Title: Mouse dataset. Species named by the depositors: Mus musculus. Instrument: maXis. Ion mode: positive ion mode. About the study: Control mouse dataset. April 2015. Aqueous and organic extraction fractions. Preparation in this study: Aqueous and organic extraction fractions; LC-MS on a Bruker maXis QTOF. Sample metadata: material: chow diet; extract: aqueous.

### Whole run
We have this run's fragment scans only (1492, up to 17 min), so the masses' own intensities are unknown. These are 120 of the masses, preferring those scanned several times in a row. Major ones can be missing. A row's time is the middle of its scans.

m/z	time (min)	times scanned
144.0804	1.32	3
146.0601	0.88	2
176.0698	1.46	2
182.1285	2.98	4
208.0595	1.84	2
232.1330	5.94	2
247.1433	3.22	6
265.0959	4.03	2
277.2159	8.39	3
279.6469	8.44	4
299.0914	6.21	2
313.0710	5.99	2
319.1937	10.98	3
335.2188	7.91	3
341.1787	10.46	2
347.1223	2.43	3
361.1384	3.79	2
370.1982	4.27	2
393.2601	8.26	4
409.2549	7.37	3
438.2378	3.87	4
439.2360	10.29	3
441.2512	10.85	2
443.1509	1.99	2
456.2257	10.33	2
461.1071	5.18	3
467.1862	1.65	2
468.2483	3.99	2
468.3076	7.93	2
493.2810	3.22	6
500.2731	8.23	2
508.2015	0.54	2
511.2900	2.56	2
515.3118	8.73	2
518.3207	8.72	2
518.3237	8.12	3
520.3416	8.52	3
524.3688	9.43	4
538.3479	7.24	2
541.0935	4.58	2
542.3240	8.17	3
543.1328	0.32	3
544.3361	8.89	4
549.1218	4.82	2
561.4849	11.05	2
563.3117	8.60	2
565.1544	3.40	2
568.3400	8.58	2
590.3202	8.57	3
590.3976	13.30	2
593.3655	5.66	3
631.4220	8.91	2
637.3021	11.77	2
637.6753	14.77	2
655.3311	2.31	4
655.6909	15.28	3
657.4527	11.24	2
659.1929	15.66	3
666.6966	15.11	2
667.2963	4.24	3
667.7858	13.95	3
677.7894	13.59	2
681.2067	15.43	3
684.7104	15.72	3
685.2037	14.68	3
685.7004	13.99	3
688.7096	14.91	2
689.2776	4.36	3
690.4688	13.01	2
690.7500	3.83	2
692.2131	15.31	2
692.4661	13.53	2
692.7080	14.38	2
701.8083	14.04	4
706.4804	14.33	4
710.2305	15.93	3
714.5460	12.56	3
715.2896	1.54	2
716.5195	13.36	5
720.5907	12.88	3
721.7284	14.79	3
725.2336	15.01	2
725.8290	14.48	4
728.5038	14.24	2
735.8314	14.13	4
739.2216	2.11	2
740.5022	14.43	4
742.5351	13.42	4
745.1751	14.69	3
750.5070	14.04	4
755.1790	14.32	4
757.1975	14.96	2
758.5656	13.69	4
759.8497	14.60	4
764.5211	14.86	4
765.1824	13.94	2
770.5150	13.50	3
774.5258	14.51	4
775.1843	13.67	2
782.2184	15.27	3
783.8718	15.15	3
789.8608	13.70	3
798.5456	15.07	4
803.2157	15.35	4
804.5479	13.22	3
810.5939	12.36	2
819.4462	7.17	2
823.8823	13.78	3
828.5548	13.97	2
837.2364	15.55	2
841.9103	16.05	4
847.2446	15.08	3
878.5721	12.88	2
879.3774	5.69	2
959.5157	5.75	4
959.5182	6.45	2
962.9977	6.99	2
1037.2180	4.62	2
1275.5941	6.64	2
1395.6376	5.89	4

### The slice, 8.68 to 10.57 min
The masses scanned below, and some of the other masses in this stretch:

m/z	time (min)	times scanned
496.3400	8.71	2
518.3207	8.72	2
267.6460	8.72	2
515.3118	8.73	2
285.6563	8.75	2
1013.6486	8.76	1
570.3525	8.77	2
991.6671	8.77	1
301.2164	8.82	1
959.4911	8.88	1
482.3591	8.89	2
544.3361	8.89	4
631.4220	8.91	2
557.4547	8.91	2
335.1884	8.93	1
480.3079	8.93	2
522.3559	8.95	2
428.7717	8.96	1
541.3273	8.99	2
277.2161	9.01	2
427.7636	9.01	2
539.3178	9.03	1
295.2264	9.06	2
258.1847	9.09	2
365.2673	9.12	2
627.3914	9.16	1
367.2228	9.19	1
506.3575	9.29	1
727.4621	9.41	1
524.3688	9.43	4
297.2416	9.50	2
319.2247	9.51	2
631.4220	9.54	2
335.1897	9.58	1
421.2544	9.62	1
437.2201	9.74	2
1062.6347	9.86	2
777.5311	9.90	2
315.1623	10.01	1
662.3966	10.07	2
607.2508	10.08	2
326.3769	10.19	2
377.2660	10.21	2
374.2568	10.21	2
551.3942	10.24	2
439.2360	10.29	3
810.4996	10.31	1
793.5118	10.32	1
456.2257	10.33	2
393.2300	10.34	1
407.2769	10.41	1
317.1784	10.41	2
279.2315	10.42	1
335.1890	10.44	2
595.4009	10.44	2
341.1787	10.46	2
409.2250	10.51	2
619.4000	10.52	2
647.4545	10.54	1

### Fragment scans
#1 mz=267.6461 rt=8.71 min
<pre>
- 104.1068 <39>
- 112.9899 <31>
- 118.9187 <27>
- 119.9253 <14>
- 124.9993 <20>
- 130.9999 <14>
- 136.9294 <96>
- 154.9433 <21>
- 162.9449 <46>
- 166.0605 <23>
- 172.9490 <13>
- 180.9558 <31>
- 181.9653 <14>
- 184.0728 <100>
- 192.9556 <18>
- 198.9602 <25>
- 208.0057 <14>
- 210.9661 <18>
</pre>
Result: Likely inorganic or metal-containing ion. A better scan would help confirm this. (p = 0.72)

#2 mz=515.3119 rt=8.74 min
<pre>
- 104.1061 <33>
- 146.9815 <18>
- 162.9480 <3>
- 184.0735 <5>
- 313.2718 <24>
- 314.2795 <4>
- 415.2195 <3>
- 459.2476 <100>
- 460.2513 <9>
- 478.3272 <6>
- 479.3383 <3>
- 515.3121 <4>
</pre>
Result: Precursor loses C4H8 to 459.2476. Low-mass fragments fit 104.1061 C5H14NO+. Commonly read as 104.1061 (choline), though other structures fit.

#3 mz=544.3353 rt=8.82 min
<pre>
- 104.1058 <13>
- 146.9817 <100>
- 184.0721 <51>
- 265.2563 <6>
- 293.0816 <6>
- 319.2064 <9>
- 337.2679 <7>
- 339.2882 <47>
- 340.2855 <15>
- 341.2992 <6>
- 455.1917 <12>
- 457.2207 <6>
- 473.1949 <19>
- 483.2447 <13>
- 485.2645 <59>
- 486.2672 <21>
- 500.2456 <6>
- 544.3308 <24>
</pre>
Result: Best ion formula, uncertain: C28H51NO7P+. (p = 0.58). Class: Glycerophospholipids.
Peak assignments: 485.2645 C25H42O7P+ (loss of C3H9N); 340.2855 C20H38NO3+; 339.2882 C21H39O3+; 184.0721 C5H15NO4P+; 104.1058 C5H14NO+

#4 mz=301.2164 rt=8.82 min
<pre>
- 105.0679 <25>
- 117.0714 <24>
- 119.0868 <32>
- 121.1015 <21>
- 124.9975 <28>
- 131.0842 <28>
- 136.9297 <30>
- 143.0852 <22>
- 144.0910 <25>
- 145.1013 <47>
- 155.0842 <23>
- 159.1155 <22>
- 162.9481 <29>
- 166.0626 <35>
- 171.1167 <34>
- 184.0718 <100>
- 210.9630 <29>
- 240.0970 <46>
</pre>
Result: Low-mass fragments fit 171.1167 C13H15+, 145.1013 C11H13+, 143.0852 C11H11+, 121.1015 C9H13+.

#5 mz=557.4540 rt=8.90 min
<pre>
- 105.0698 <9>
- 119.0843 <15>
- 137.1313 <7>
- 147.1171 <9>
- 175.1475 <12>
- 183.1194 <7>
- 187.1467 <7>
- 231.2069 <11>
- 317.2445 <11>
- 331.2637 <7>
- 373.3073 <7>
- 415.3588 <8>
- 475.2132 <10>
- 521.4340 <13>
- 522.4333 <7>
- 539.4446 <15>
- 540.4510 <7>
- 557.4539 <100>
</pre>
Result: Best ion formula, uncertain: C36H61O4+. (p = 0.86).
Peak assignments: 557.4539 C36H61O4+ precursor; 540.4510 C36H60O3+•; 539.4446 C36H59O3+ (loss of H2O); 521.4340 C36H57O2+ (loss of 2 H2O); 415.3588 C28H47O2+; 373.3073 C25H41O2+; 331.2637 C22H35O2+; 317.2445 C21H33O2+; 187.1467 C14H19+; 175.1475 C13H19+; 147.1171 C11H15+; 137.1313 C10H17+; 119.0843 C9H11+; 105.0698 C8H9+

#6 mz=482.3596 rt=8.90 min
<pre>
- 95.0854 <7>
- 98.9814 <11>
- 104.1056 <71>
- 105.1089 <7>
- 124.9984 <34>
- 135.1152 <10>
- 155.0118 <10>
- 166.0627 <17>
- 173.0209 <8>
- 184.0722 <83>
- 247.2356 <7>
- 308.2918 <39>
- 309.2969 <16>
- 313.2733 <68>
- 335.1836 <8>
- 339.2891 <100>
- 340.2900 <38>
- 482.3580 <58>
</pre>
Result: Tentatively the lipid LPE O-19:0 (C24H52NO6P, [M+H]+). A better scan would help confirm this. (p = 0.54).
Peak assignments: 482.3580 C24H53NO6P+ precursor; 339.2891 C21H39O3+; 313.2733 C19H37O3+; 184.0722 C5H15NO4P+; 173.0209 C3H10O6P+; 166.0627 C5H13NO3P+; 135.1152 C10H15+; 124.9984 C2H6O4P+; 104.1056 C5H14NO+; 95.0854 C7H11+

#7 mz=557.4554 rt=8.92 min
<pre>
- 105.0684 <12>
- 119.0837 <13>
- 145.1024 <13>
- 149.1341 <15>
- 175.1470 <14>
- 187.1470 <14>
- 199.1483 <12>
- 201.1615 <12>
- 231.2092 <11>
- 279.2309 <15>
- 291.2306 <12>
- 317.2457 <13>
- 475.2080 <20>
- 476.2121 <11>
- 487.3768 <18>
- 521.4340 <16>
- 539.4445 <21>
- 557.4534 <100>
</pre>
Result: Best ion formula, uncertain: C36H61O4+. (p = 0.82).
Peak assignments: 557.4534 C36H61O4+ precursor; 539.4445 C36H59O3+ (loss of H2O); 521.4340 C36H57O2+ (loss of 2 H2O); 487.3768 C31H51O4+ (loss of C5H10); 317.2457 C21H33O2+; 291.2306 C19H31O2+; 279.2309 C18H31O2+; 231.2092 C17H27+; 201.1615 C15H21+; 199.1483 C15H19+; 187.1470 C14H19+; 175.1470 C13H19+; 105.0684 C8H9+

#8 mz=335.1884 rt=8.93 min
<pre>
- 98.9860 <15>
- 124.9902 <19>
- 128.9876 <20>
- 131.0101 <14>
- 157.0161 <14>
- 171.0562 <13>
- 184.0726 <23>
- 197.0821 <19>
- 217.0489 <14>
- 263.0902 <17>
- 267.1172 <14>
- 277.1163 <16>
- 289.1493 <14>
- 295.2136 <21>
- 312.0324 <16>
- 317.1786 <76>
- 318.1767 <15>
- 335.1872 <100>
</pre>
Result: Precursor loses H2O to 317.1786.

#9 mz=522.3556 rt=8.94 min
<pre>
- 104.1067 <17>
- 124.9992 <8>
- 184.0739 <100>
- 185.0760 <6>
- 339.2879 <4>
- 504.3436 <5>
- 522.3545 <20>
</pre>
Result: [M+H]+ of LPC 18:1, C26H52NO7P (rule-based lipid annotation).
Peak assignments: 522.3545 C26H53NO7P+ precursor; 504.3436 C26H51NO6P+ (loss of H2O); 124.9992 C2H6O4P+; 104.1067 C5H14NO+

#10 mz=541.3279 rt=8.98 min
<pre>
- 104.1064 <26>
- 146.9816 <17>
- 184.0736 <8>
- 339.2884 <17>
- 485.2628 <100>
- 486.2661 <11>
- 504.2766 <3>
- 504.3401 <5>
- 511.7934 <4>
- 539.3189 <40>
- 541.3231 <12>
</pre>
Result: Precursor loses C4H8 to 485.2628. Low-mass fragments fit 104.1064 C5H14NO+. Commonly read as 104.1064 (choline), though other structures fit.

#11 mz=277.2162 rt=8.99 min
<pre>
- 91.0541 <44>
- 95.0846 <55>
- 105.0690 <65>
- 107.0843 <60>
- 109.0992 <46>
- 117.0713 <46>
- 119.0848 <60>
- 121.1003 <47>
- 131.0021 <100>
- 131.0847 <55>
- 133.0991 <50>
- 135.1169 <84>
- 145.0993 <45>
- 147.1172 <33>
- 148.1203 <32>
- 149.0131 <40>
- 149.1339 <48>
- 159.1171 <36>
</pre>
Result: Low-mass fragments fit 159.1171 C12H15+, 147.1172 C11H15+, 135.1169 C10H15+, 131.0847 C10H11+, 121.1003 C9H13+, 119.0848 C9H11+, 105.0690 C8H9+, 91.0541 C7H7+. Commonly read as 91.0541 (benzyl or tropylium), though other structures fit.

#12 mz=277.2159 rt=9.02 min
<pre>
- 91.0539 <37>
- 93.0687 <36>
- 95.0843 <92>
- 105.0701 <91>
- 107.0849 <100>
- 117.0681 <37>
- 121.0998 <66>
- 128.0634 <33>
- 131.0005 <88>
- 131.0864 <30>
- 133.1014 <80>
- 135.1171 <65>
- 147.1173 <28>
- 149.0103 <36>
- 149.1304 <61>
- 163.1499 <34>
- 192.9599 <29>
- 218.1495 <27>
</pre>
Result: The ion is C18H29O2+.

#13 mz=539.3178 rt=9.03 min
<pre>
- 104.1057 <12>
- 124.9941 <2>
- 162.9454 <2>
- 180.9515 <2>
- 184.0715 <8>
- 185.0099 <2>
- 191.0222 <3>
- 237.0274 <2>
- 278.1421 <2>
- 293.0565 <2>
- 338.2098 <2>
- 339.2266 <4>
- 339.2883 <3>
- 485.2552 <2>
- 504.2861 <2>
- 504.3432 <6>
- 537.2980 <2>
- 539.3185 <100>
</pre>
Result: Low-mass fragments fit 104.1057 C5H14NO+. Commonly read as 104.1057 (choline), though other structures fit.

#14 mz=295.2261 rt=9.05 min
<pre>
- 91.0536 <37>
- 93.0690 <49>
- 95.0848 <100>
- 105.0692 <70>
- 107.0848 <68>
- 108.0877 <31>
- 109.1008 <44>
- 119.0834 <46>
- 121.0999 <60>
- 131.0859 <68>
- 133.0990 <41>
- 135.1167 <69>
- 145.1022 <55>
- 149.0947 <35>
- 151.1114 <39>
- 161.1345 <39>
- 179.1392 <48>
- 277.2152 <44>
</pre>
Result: The ion is C18H31O3+. (p = 1.00).
Peak assignments: 277.2152 C18H29O2+ (loss of H2O); 151.1114 C10H15O+; 149.0947 C10H13O+; 135.1167 C10H15+; 131.0859 C10H11+; 121.0999 C9H13+; 109.1008 C8H13+; 107.0848 C8H11+; 105.0692 C8H9+; 95.0848 C7H11+; 93.0690 C7H9+; 91.0536 C7H7+

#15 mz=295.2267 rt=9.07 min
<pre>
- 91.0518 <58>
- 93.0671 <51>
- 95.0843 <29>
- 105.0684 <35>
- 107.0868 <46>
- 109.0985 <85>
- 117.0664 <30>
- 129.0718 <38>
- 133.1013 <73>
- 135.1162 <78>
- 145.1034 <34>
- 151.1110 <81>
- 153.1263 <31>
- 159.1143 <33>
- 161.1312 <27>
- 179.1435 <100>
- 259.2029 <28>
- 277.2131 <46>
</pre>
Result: Likely formula C18H30O3 ([M+H]+, ion C18H31O3+).

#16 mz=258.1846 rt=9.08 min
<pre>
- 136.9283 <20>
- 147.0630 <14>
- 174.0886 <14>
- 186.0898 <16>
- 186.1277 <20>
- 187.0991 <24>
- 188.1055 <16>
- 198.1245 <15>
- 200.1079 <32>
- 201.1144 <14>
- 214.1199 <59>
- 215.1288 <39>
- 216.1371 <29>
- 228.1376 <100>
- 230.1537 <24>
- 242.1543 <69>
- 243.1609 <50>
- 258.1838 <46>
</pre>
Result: The ion is C17H24NO+. (p = 0.99).
Peak assignments: 258.1838 C17H24NO+ precursor; 243.1609 C16H21NO+•; 242.1543 C16H20NO+ (loss of CH4); 230.1537 C15H20NO+ (loss of C2H4); 228.1376 C15H18NO+ (loss of C2H6); 216.1371 C14H18NO+ (loss of C3H6); 215.1288 C14H17NO+•; 201.1144 C13H15NO+•; 188.1055 C12H14NO+ (loss of C5H10); 187.0991 C12H13NO+•; 186.1277 C13H16N+ (loss of C4H8O); 186.0898 C12H12NO+ (loss of C5H12)

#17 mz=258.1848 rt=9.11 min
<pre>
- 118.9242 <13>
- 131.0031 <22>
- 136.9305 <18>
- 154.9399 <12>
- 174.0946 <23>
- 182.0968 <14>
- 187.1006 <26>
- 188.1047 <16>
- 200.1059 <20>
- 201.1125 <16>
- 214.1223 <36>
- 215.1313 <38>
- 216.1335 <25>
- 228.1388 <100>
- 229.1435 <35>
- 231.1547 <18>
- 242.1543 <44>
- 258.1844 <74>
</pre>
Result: Best ion formula, uncertain: C17H24NO+. (p = 0.83).
Peak assignments: 258.1844 C17H24NO+ precursor; 242.1543 C16H20NO+ (loss of CH4); 228.1388 C15H18NO+ (loss of C2H6); 215.1313 C14H17NO+•; 214.1223 C14H16NO+ (loss of C3H8); 201.1125 C13H15NO+•; 200.1059 C13H14NO+ (loss of C4H10)

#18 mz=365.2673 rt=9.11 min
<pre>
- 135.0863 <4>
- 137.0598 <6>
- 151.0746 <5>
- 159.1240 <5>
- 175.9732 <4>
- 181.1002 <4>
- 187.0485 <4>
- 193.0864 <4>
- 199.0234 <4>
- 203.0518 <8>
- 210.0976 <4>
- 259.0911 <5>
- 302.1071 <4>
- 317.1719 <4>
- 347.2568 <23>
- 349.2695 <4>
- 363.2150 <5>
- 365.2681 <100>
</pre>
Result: Best ion formula, uncertain: C22H37O4+.

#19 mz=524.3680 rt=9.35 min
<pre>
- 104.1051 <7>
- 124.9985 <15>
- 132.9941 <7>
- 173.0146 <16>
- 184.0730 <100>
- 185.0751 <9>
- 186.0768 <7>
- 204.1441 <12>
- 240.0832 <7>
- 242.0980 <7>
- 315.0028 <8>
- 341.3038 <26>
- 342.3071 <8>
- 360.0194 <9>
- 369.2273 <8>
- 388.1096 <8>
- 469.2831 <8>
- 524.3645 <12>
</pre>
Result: Best ion formula, uncertain: C26H55NO7P+. (p = 0.82).
Peak assignments: 524.3645 C26H55NO7P+ precursor; 341.3038 C21H41O3+; 184.0730 C5H15NO4P+; 124.9985 C2H6O4P+

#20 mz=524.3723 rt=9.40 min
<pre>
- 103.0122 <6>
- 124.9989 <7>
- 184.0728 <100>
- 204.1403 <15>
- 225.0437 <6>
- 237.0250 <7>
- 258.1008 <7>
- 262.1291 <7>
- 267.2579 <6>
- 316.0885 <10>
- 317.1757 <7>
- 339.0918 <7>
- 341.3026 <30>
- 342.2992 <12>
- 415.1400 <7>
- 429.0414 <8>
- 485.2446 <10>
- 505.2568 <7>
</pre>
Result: Best ion formula, uncertain: C26H55NO7P+. (p = 0.85). Class: Glycerophospholipids.
Peak assignments: 342.2992 C20H40NO3+; 341.3026 C21H41O3+; 184.0728 C5H15NO4P+; 124.9989 C2H6O4P+

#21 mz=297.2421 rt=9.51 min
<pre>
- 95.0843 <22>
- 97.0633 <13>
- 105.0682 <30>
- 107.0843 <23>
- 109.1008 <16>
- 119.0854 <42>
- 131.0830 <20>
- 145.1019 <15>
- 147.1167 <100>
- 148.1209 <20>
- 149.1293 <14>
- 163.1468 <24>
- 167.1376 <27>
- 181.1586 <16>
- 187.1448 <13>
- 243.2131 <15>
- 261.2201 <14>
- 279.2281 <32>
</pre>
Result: Likely formula C18H32O3 ([M+H]+, ion C18H33O3+). (p = 0.77).
Peak assignments: 261.2201 C18H29O+ (loss of 2 H2O); 181.1586 C12H21O+; 163.1468 C12H19+; 147.1167 C11H15+; 119.0854 C9H11+; 109.1008 C8H13+; 107.0843 C8H11+; 97.0633 C6H9O+; 95.0843 C7H11+

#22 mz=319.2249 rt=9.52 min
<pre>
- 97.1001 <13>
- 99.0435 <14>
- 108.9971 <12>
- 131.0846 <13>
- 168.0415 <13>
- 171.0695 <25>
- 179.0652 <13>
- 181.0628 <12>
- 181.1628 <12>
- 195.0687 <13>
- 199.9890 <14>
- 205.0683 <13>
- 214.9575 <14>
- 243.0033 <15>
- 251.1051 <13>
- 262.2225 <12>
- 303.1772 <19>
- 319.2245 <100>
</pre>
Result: Appears at about the same time as scan 21, and the two masses fit one molecule, C18H32O3, as [M+H]+ there and [M+Na]+ here. The ion is then C18H32NaO3+.

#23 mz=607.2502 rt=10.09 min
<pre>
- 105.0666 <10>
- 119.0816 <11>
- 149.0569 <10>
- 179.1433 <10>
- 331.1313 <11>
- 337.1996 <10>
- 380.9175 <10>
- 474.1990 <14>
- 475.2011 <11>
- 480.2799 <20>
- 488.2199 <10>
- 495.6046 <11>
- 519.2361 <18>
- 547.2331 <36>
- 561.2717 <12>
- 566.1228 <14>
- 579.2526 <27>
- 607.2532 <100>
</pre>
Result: Best ion formula, uncertain: C32H40NaO10+.

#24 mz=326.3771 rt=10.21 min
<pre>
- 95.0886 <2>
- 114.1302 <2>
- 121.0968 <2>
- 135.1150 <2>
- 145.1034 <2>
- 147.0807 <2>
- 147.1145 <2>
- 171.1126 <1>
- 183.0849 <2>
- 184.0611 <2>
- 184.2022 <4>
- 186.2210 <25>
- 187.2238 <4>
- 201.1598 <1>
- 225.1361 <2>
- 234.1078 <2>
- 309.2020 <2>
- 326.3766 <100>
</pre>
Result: Tentatively Didecyl-dimethylammonium, CCCCCCCCCC[N+](C)(C)CCCCCCCCCC or a related isomer (C22H48N, [M]+). (p = 0.56). Class: Organonitrogen compounds.
Peak assignments: 326.3766 C22H48N+ precursor; 186.2210 C12H28N+

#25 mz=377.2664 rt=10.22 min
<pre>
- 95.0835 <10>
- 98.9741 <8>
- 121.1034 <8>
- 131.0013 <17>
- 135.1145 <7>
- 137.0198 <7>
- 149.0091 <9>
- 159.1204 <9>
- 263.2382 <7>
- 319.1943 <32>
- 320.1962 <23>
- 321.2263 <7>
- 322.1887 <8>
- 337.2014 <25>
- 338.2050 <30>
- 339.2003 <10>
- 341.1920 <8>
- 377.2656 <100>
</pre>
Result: Best ion formula, uncertain: C23H37O4+. A better scan would help confirm this.

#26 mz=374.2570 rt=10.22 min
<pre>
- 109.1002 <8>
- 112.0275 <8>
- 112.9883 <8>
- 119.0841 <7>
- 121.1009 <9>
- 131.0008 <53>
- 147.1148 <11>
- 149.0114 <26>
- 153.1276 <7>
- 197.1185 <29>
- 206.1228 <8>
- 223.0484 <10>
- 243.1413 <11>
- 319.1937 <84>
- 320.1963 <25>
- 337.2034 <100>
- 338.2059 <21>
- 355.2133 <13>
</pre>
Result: Low-mass fragments fit 153.1276 C10H17O+, 121.1009 C9H13+.

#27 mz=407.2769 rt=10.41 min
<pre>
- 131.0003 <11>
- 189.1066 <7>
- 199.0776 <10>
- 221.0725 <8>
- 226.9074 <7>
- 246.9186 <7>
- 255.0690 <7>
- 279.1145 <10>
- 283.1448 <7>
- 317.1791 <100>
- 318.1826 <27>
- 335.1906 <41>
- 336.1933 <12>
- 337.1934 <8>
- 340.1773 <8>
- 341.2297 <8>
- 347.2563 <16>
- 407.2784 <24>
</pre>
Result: Best ion formula, uncertain: C24H39O5+. Much of the strong signal is not assigned to this ion.

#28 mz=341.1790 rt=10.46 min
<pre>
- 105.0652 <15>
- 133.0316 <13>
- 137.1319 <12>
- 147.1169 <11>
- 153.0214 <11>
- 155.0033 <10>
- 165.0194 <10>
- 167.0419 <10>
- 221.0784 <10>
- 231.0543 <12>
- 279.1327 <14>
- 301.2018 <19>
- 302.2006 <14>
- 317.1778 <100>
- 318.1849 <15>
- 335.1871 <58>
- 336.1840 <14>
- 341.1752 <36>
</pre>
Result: Low-mass fragments fit 147.1169 C11H15+, 137.1319 C10H17+.

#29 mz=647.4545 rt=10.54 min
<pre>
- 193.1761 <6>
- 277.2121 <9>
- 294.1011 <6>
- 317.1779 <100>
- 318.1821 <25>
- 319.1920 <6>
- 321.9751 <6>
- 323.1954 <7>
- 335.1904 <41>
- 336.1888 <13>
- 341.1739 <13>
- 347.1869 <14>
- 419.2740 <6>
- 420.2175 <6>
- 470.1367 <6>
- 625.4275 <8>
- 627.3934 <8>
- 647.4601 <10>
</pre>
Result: Not annotated.

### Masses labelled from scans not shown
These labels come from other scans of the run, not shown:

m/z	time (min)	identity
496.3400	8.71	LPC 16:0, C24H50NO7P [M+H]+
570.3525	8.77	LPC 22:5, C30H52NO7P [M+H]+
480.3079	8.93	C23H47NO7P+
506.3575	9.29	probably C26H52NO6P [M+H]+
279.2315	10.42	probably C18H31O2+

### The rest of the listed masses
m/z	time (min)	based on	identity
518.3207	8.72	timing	probably [M+Na]+ of the molecule that gives 496.3400 (LPC 16:0)
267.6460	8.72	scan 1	probably an inorganic or metal-containing ion
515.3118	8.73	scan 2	unassigned
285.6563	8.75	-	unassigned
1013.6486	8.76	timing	probably [2M+Na]+ of the molecule that gives 496.3400 (LPC 16:0)
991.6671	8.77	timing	probably [2M+H]+ of the molecule that gives 496.3400 (LPC 16:0)
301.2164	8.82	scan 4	unassigned
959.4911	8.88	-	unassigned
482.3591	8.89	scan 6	tentatively LPE O-19:0, C24H52NO6P [M+H]+
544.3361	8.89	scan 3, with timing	tentatively C28H51NO7P+, though it may just be [M+Na]+ of the molecule that gives 522.3559 (LPC 18:1)
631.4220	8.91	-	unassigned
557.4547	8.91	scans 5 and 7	tentatively C36H61O4+
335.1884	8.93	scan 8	unassigned
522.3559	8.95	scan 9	LPC 18:1, C26H52NO7P [M+H]+
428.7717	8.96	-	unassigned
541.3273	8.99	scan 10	unassigned
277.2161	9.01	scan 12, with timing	probably [M+H-H2O]+ of the molecule that gives 295.2264 (C18H30O3)
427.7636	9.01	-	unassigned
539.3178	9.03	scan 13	unassigned
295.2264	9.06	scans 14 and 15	probably C18H30O3 [M+H]+
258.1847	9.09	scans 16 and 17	C17H24NO+
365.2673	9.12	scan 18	tentatively C22H37O4+
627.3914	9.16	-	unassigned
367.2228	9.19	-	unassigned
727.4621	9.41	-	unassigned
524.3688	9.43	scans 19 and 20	tentatively C26H55NO7P+
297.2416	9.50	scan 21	probably C18H32O3 [M+H]+
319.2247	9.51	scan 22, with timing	probably [M+Na]+ of the molecule that gives 297.2416 (C18H32O3)
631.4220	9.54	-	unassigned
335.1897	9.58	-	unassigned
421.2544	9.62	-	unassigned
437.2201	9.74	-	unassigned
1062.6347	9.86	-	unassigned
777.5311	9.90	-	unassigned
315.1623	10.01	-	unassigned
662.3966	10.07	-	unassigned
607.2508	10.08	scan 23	tentatively C32H40NaO10+
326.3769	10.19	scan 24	tentatively Didecyl-dimethylammonium or an isomer, C22H48N [M]+, usually a lab contaminant
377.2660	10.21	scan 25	tentatively C23H37O4+
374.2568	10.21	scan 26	unassigned
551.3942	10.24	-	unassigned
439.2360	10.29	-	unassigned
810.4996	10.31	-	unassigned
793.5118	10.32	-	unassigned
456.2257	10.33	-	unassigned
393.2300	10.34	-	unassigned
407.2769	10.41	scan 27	tentatively C24H39O5+ (the spectrum may be mixed)
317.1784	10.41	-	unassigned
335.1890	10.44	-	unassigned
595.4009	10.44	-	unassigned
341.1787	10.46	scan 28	unassigned
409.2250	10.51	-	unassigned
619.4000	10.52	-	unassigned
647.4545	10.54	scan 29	unassigned

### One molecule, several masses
- At 8.71 min, 4 masses probably come from one molecule, LPC 16:0 (C24H50NO7P): 496.3400 [M+H]+, 518.3207 [M+Na]+, 991.6671 [2M+H]+ and 1013.6486 [2M+Na]+.
- At 9.06 min, 2 masses probably come from one molecule, C18H30O3: 295.2264 [M+H]+ and 277.2161 [M+H-H2O]+.
- At 9.50 min, 2 masses probably come from one molecule, C18H32O3: 297.2416 [M+H]+ and 319.2247 [M+Na]+.